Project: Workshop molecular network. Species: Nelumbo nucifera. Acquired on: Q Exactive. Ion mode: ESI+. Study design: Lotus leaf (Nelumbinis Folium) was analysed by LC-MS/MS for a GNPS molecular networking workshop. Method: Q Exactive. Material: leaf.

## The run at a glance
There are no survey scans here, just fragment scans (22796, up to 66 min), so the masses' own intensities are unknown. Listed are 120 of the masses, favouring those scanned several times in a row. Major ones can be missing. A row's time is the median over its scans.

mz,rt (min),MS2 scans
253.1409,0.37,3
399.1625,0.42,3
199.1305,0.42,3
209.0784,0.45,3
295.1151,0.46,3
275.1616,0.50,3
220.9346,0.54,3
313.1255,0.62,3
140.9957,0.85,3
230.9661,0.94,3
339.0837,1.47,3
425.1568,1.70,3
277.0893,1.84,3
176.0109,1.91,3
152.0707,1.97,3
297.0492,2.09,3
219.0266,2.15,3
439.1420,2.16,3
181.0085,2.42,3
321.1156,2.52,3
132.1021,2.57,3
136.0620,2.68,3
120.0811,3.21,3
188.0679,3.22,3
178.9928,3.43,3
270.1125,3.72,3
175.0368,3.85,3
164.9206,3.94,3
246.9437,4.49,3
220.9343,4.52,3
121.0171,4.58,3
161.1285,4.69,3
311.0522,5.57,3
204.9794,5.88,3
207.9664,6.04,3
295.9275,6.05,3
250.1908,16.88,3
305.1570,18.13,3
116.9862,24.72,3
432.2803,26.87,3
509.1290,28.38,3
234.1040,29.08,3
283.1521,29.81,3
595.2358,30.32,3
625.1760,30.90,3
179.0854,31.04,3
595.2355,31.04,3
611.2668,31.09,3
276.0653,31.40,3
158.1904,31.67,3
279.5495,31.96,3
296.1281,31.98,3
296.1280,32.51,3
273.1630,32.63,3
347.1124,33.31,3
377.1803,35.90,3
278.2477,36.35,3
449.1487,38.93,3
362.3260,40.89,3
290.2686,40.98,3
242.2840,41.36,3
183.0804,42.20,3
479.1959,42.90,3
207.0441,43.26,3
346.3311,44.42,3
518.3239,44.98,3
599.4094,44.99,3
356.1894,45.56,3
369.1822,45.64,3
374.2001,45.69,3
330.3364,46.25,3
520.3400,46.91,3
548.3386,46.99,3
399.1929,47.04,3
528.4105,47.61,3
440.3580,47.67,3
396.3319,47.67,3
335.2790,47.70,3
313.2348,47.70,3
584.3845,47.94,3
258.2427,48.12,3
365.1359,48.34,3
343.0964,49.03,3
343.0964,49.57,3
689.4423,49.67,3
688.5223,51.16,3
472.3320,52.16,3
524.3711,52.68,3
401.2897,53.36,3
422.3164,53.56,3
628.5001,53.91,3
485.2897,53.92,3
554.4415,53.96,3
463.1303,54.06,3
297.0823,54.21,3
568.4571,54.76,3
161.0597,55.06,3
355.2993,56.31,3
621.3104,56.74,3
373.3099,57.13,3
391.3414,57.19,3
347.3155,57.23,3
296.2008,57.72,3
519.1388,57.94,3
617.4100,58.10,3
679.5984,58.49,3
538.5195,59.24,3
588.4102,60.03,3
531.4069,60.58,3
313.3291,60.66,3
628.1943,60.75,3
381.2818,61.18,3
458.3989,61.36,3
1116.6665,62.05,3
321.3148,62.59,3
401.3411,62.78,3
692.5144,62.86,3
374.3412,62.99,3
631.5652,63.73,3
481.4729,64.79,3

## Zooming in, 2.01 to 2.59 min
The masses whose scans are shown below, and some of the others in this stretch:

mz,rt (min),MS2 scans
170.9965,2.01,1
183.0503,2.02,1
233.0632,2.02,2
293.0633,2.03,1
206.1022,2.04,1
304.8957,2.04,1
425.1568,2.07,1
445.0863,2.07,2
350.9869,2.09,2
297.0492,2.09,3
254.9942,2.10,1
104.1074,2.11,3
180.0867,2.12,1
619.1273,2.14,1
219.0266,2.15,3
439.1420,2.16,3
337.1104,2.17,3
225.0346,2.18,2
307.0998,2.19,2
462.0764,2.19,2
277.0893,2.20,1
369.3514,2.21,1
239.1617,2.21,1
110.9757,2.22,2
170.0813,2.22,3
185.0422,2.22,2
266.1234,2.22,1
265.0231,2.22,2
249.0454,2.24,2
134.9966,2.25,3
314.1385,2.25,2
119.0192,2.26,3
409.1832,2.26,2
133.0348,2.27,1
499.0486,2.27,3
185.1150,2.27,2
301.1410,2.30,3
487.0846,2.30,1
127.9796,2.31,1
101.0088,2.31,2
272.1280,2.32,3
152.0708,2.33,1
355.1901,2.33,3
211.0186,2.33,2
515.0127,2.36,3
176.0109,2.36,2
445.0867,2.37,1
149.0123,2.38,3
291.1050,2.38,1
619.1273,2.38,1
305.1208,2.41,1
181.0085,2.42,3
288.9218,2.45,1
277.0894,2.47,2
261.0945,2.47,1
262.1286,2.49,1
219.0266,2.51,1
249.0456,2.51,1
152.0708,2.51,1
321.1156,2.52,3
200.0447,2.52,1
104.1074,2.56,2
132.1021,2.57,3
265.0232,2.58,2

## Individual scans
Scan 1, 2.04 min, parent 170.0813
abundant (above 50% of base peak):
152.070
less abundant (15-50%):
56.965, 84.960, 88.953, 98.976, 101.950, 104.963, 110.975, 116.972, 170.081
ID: Likely formula C8H11NO3 ([M+H]+, ion C8H12NO3+). Much of the strong signal is not assigned to this ion.

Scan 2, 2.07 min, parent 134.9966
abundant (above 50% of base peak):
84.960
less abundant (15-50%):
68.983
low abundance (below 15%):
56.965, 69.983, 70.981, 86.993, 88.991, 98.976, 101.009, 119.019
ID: Probably not a sample metabolite as such: calcium adduct ion, CaC2H7O4+. Confidence 0.68.

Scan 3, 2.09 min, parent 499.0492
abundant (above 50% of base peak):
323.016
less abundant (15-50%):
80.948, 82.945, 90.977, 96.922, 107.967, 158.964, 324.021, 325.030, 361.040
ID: Likely formula C21H16O13 ([M+Na]+, ion C21H16NaO13+). Much of the strong signal is not assigned to this ion.

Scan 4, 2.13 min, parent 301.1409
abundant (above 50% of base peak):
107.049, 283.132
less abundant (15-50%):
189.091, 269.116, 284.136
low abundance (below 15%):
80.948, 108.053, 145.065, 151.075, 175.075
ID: Small ions: 145.065 C10H9O+, 107.049 C7H7O+.

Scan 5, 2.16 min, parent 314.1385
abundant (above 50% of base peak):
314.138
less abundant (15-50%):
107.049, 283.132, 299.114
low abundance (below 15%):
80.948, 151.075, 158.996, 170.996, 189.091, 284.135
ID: Ion formula C18H20NO4+; adduct and structure open.

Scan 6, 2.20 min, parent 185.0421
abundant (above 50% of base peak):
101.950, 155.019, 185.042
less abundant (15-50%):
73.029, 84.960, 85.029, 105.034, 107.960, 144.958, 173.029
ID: Small ions: 85.029 C4H5O2+, 73.029 C3H5O2+.

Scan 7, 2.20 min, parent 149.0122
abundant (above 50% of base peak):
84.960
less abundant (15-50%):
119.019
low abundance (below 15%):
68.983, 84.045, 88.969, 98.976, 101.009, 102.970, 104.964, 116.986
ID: Reads as inorganic or metal-containing ion. Confidence 0.80.

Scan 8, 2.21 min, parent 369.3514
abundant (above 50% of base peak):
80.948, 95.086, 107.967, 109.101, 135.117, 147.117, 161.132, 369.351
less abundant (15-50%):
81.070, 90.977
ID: Ion formula C27H45+; adduct and structure open. Confidence 0.95.
Structure candidates, most likely first: CC(C)CCCC(C)C1CCC2C3C=CC4=CCCCC4(C)C3CCC12C as [M+H]+ 0.10; CC(C)=CCCC(C)C1CCC2C3CC=C4CCCCC4(C)C3CCC12C as [M+H]+ 0.08; Cholesta-3,5-diene, CC(C)CCCC(C)C1CCC2C3CC=C4C=CCCC4(C)C3CCC12C as [M+H]+ 0.08; Cholesterol, CC(C)CCCC(C)C1CCC2C3CC=C4CC(O)CCC4(C)C3CCC12C as [M+H-H2O]+ 0.06; not listed 0.68
Peaks: 81.070 = C6H9+; 95.086 = C7H11+; 109.101 = C8H13+; 135.117 = C10H15+; 147.117 = C11H15+; 161.132 = C12H17+; 369.351 = C27H45+ precursor

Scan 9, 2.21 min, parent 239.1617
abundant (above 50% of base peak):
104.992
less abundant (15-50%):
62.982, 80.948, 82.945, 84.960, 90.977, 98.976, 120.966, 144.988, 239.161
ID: No annotation.

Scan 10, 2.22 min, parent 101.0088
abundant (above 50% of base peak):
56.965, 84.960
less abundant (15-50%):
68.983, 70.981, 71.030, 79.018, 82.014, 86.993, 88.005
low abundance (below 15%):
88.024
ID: Mass differences fit CH4O to 68.983.

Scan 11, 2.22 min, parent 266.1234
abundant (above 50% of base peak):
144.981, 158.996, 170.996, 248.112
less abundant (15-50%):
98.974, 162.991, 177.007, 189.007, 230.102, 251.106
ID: Likely formula C10H19NO7 ([M+H]+, ion C10H20NO7+). Much of the strong signal is not assigned to this ion.

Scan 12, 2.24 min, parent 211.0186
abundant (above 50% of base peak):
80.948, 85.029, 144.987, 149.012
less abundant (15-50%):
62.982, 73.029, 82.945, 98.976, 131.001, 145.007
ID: Probably not a sample metabolite as such: calcium adduct ion, CaC4H13NO4S+. Confidence 0.53.

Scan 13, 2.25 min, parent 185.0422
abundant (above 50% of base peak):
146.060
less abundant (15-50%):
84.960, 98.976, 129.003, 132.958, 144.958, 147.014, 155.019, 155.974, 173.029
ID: Ion formula probably C6H10NaO5+. The call may need more than this one scan. Much of the strong signal is not assigned to this ion.

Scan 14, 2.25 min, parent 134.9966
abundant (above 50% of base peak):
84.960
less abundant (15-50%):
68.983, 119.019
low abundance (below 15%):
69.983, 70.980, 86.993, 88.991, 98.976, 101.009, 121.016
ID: Probably not a sample metabolite as such: calcium adduct ion, CaC2H7O4+. Confidence 0.68.

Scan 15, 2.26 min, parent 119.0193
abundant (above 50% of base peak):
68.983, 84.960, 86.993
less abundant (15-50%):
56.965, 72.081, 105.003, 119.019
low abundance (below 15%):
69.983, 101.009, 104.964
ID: Probably not a sample metabolite as such: magnesium adduct ion, MgC2H7O4+. Confidence 0.71.

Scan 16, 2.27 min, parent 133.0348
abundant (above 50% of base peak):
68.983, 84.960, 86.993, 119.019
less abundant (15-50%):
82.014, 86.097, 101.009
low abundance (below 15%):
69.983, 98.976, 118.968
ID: Probably not a sample metabolite as such: magnesium adduct ion, MgC3H9O4+. Confidence 0.57.

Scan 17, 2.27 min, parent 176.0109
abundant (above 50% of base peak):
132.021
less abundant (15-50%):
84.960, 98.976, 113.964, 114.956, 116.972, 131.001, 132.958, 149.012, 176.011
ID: Reads as inorganic or metal-containing ion. Confidence 0.80.

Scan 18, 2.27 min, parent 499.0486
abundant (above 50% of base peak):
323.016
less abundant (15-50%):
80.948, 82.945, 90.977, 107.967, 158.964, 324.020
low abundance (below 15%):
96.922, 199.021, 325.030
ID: Likely formula C21H16O13 ([M+Na]+, ion C21H16NaO13+). Much of the strong signal is not assigned to this ion.

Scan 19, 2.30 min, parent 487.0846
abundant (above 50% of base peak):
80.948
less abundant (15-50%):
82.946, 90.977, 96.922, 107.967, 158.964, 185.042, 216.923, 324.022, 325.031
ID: Reads as inorganic or metal-containing ion. Confidence 0.80.

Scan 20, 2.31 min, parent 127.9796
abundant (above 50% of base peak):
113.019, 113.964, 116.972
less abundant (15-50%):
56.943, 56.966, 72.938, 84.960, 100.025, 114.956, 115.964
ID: Reads as inorganic or metal-containing ion. Confidence 0.80.

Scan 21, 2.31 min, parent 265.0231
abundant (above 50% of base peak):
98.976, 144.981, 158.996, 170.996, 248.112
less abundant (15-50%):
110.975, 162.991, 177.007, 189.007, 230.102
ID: Probably not a sample metabolite as such: calcium adduct ion, CaC7H13O8+. Confidence 0.52.

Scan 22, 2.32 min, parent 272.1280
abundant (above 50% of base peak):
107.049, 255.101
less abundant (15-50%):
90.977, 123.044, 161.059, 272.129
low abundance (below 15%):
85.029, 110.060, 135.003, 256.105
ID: Level 3: C16H17NO3 | [M+H]+ | Higenamine or isomer | Oc1ccc(CC2NCCc3cc(O)c(O)cc32)cc1. (Isoquinolines and derivatives).
Peaks: 107.049 = C7H7O+; 123.044 = C7H7O2+; 161.059 = C10H9O2+; 255.101 = C16H15O3+; 272.129 = C16H18NO3+ precursor

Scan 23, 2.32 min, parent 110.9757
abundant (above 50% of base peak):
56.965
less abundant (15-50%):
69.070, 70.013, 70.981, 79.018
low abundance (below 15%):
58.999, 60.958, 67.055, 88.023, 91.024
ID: Not annotated.

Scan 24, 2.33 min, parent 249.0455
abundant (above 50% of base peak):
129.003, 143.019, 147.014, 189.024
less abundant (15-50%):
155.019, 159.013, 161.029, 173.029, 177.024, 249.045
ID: Mass differences fit C2H4O2 to 189.024.

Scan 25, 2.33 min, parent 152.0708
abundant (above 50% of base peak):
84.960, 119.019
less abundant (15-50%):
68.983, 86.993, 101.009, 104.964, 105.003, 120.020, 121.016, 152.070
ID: Ion formula probably C8H10NO2+. This ion alone may not settle the call. Much of the strong signal is not assigned to this ion.

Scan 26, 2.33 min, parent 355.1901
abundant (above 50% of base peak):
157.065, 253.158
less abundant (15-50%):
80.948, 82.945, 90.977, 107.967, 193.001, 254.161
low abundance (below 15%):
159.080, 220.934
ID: Likely formula C22H26O4 ([M+H]+, ion C22H27O4+). Much of the strong signal is not assigned to this ion.

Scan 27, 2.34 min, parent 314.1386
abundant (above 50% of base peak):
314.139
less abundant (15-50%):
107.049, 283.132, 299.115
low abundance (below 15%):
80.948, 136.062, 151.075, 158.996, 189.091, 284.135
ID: Likely formula C18H19NO4 ([M+H]+, ion C18H20NO4+).

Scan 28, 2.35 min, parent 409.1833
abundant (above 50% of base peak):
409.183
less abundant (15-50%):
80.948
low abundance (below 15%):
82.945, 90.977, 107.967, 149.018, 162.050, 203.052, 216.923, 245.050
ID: Likely formula C19H30O8 ([M+Na]+, ion C19H30NaO8+).

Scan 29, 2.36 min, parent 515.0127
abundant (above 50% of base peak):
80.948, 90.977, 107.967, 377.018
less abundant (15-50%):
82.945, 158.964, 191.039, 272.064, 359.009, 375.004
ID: Not annotated.

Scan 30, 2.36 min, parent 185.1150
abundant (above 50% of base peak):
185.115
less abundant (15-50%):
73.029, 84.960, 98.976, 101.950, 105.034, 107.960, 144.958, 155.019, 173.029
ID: Not annotated.

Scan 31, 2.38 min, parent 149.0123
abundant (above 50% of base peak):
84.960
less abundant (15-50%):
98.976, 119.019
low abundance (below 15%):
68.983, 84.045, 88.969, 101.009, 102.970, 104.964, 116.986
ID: Reads as inorganic or metal-containing ion. Confidence 0.80.

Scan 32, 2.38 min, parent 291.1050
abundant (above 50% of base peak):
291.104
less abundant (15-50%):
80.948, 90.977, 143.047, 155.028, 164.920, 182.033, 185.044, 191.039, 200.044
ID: Unknown.

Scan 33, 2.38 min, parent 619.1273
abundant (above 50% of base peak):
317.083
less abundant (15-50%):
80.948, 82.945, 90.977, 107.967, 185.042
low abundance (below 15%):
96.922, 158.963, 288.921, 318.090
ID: Likely formula C26H28O16 ([M+Na]+, ion C26H28NaO16+). Much of the strong signal is not assigned to this ion.

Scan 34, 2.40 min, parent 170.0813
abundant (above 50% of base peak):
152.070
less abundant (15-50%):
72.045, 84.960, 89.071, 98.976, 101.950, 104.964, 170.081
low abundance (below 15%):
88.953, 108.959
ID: Likely formula C8H11NO3 ([M+H]+, ion C8H12NO3+).

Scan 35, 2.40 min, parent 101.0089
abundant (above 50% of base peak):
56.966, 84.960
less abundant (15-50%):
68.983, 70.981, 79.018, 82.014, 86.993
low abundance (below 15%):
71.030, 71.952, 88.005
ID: Mass differences fit CH4O to 68.983.

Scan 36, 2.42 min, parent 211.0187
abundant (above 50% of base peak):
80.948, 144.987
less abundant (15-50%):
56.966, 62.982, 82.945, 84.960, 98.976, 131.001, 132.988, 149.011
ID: Probably not a sample metabolite as such: calcium adduct ion, CaC4H13NO4S+. Confidence 0.53.

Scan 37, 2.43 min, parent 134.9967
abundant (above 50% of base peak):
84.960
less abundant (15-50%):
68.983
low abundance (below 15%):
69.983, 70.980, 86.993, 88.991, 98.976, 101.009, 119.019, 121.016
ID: Probably not a sample metabolite as such: calcium adduct ion, CaC2H7O4+. Confidence 0.68.

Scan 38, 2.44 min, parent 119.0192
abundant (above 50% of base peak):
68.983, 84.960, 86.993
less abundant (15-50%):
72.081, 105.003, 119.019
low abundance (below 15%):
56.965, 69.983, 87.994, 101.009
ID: Probably not a sample metabolite as such: magnesium adduct ion, MgC2H7O4+. Confidence 0.71.

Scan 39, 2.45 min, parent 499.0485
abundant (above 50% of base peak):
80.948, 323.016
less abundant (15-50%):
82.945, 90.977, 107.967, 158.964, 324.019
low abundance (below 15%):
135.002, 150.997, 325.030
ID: Likely formula C21H16O13 ([M+Na]+, ion C21H16NaO13+). Much of the strong signal is not assigned to this ion.

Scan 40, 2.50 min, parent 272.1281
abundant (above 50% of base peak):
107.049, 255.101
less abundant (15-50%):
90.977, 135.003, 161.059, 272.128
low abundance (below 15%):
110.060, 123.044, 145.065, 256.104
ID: Higenamine, Oc1ccc(CC2NCCc3cc(O)c(O)cc32)cc1 or a close isomer (C16H17NO3, [M+H]+). Confidence 0.91. Class: Isoquinolines and derivatives.
Structure candidates for C16H17NO3 [M+H]+, most likely first: Higenamine, Oc1ccc(CC2NCCc3cc(O)c(O)cc32)cc1 0.46; not listed 0.54
Peaks: 107.049 = C7H7O+; 110.060 = C6H8NO+; 123.044 = C7H7O2+; 145.065 = C10H9O+; 161.059 = C10H9O2+; 255.101 = C16H15O3+; 272.128 = C16H18NO3+ precursor

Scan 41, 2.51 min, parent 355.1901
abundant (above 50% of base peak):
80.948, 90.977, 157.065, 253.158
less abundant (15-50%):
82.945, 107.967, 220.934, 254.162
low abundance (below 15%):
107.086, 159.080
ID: Likely formula C22H26O4 ([M+H]+, ion C22H27O4+). Much of the strong signal is not assigned to this ion.

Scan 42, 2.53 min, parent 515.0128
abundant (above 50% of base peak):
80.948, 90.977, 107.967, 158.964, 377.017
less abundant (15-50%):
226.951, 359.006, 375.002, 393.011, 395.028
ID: Unknown.

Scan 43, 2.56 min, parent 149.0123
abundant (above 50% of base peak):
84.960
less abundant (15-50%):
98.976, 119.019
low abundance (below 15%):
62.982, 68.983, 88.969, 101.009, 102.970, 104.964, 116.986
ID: Reads as inorganic or metal-containing ion. Confidence 0.80.

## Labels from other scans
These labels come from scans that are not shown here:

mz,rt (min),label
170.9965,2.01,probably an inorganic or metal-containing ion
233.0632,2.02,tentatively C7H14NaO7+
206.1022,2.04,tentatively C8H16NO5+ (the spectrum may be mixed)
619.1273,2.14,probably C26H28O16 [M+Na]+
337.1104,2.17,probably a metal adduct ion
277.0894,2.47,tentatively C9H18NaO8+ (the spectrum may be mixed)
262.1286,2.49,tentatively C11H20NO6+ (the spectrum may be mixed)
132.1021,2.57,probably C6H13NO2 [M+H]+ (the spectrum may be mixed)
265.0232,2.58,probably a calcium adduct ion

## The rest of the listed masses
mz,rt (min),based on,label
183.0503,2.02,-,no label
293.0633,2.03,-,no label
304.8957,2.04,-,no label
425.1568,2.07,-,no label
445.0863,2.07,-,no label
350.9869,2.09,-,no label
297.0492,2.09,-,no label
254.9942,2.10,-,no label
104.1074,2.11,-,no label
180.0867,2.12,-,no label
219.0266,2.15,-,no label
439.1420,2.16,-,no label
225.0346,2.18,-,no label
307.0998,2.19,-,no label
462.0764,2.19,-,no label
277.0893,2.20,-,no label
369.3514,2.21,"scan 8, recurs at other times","C27H45+ (perhaps background, or a peak's tail)"
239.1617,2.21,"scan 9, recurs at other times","no label (perhaps background, or a peak's tail)"
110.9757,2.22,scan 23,no label
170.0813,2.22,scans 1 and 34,probably C8H11NO3 [M+H]+ (the spectrum may be mixed)
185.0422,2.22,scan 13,tentatively C6H10NaO5+ (the spectrum may be mixed)
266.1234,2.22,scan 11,probably C10H19NO7 [M+H]+ (the spectrum may be mixed)
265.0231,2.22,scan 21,probably a calcium adduct ion
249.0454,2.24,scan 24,no label
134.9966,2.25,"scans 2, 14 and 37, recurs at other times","probably a calcium adduct ion (perhaps background, or a peak's tail)"
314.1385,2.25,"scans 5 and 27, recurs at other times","probably C18H19NO4 [M+H]+ (perhaps background, or a peak's tail)"
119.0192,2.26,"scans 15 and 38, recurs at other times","probably a magnesium adduct ion (perhaps background, or a peak's tail)"
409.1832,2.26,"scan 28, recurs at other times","probably C19H30O8 [M+Na]+ (perhaps background, or a peak's tail)"
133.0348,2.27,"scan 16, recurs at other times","probably a magnesium adduct ion (perhaps background, or a peak's tail)"
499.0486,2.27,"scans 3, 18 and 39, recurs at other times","probably C21H16O13 [M+Na]+ (the spectrum may be mixed) (perhaps background, or a peak's tail)"
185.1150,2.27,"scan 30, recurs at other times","no label (perhaps background, or a peak's tail)"
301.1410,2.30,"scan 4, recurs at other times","no label (perhaps background, or a peak's tail)"
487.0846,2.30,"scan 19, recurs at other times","probably an inorganic or metal-containing ion (perhaps background, or a peak's tail)"
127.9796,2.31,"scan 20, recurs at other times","probably an inorganic or metal-containing ion (perhaps background, or a peak's tail)"
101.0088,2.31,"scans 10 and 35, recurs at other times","no label (perhaps background, or a peak's tail)"
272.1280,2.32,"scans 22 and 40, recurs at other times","Higenamine or an isomer, C16H17NO3 [M+H]+ (perhaps background, or a peak's tail)"
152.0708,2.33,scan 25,tentatively C8H10NO2+ (the spectrum may be mixed)
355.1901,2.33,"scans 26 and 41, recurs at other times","probably C22H26O4 [M+H]+ (the spectrum may be mixed) (perhaps background, or a peak's tail)"
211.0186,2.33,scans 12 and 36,probably a calcium adduct ion
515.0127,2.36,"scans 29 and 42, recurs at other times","no label (perhaps background, or a peak's tail)"
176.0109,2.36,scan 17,probably an inorganic or metal-containing ion
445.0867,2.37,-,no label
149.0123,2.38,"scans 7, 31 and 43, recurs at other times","probably an inorganic or metal-containing ion (perhaps background, or a peak's tail)"
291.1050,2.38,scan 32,no label
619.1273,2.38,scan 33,probably C26H28O16 [M+Na]+ (the spectrum may be mixed)
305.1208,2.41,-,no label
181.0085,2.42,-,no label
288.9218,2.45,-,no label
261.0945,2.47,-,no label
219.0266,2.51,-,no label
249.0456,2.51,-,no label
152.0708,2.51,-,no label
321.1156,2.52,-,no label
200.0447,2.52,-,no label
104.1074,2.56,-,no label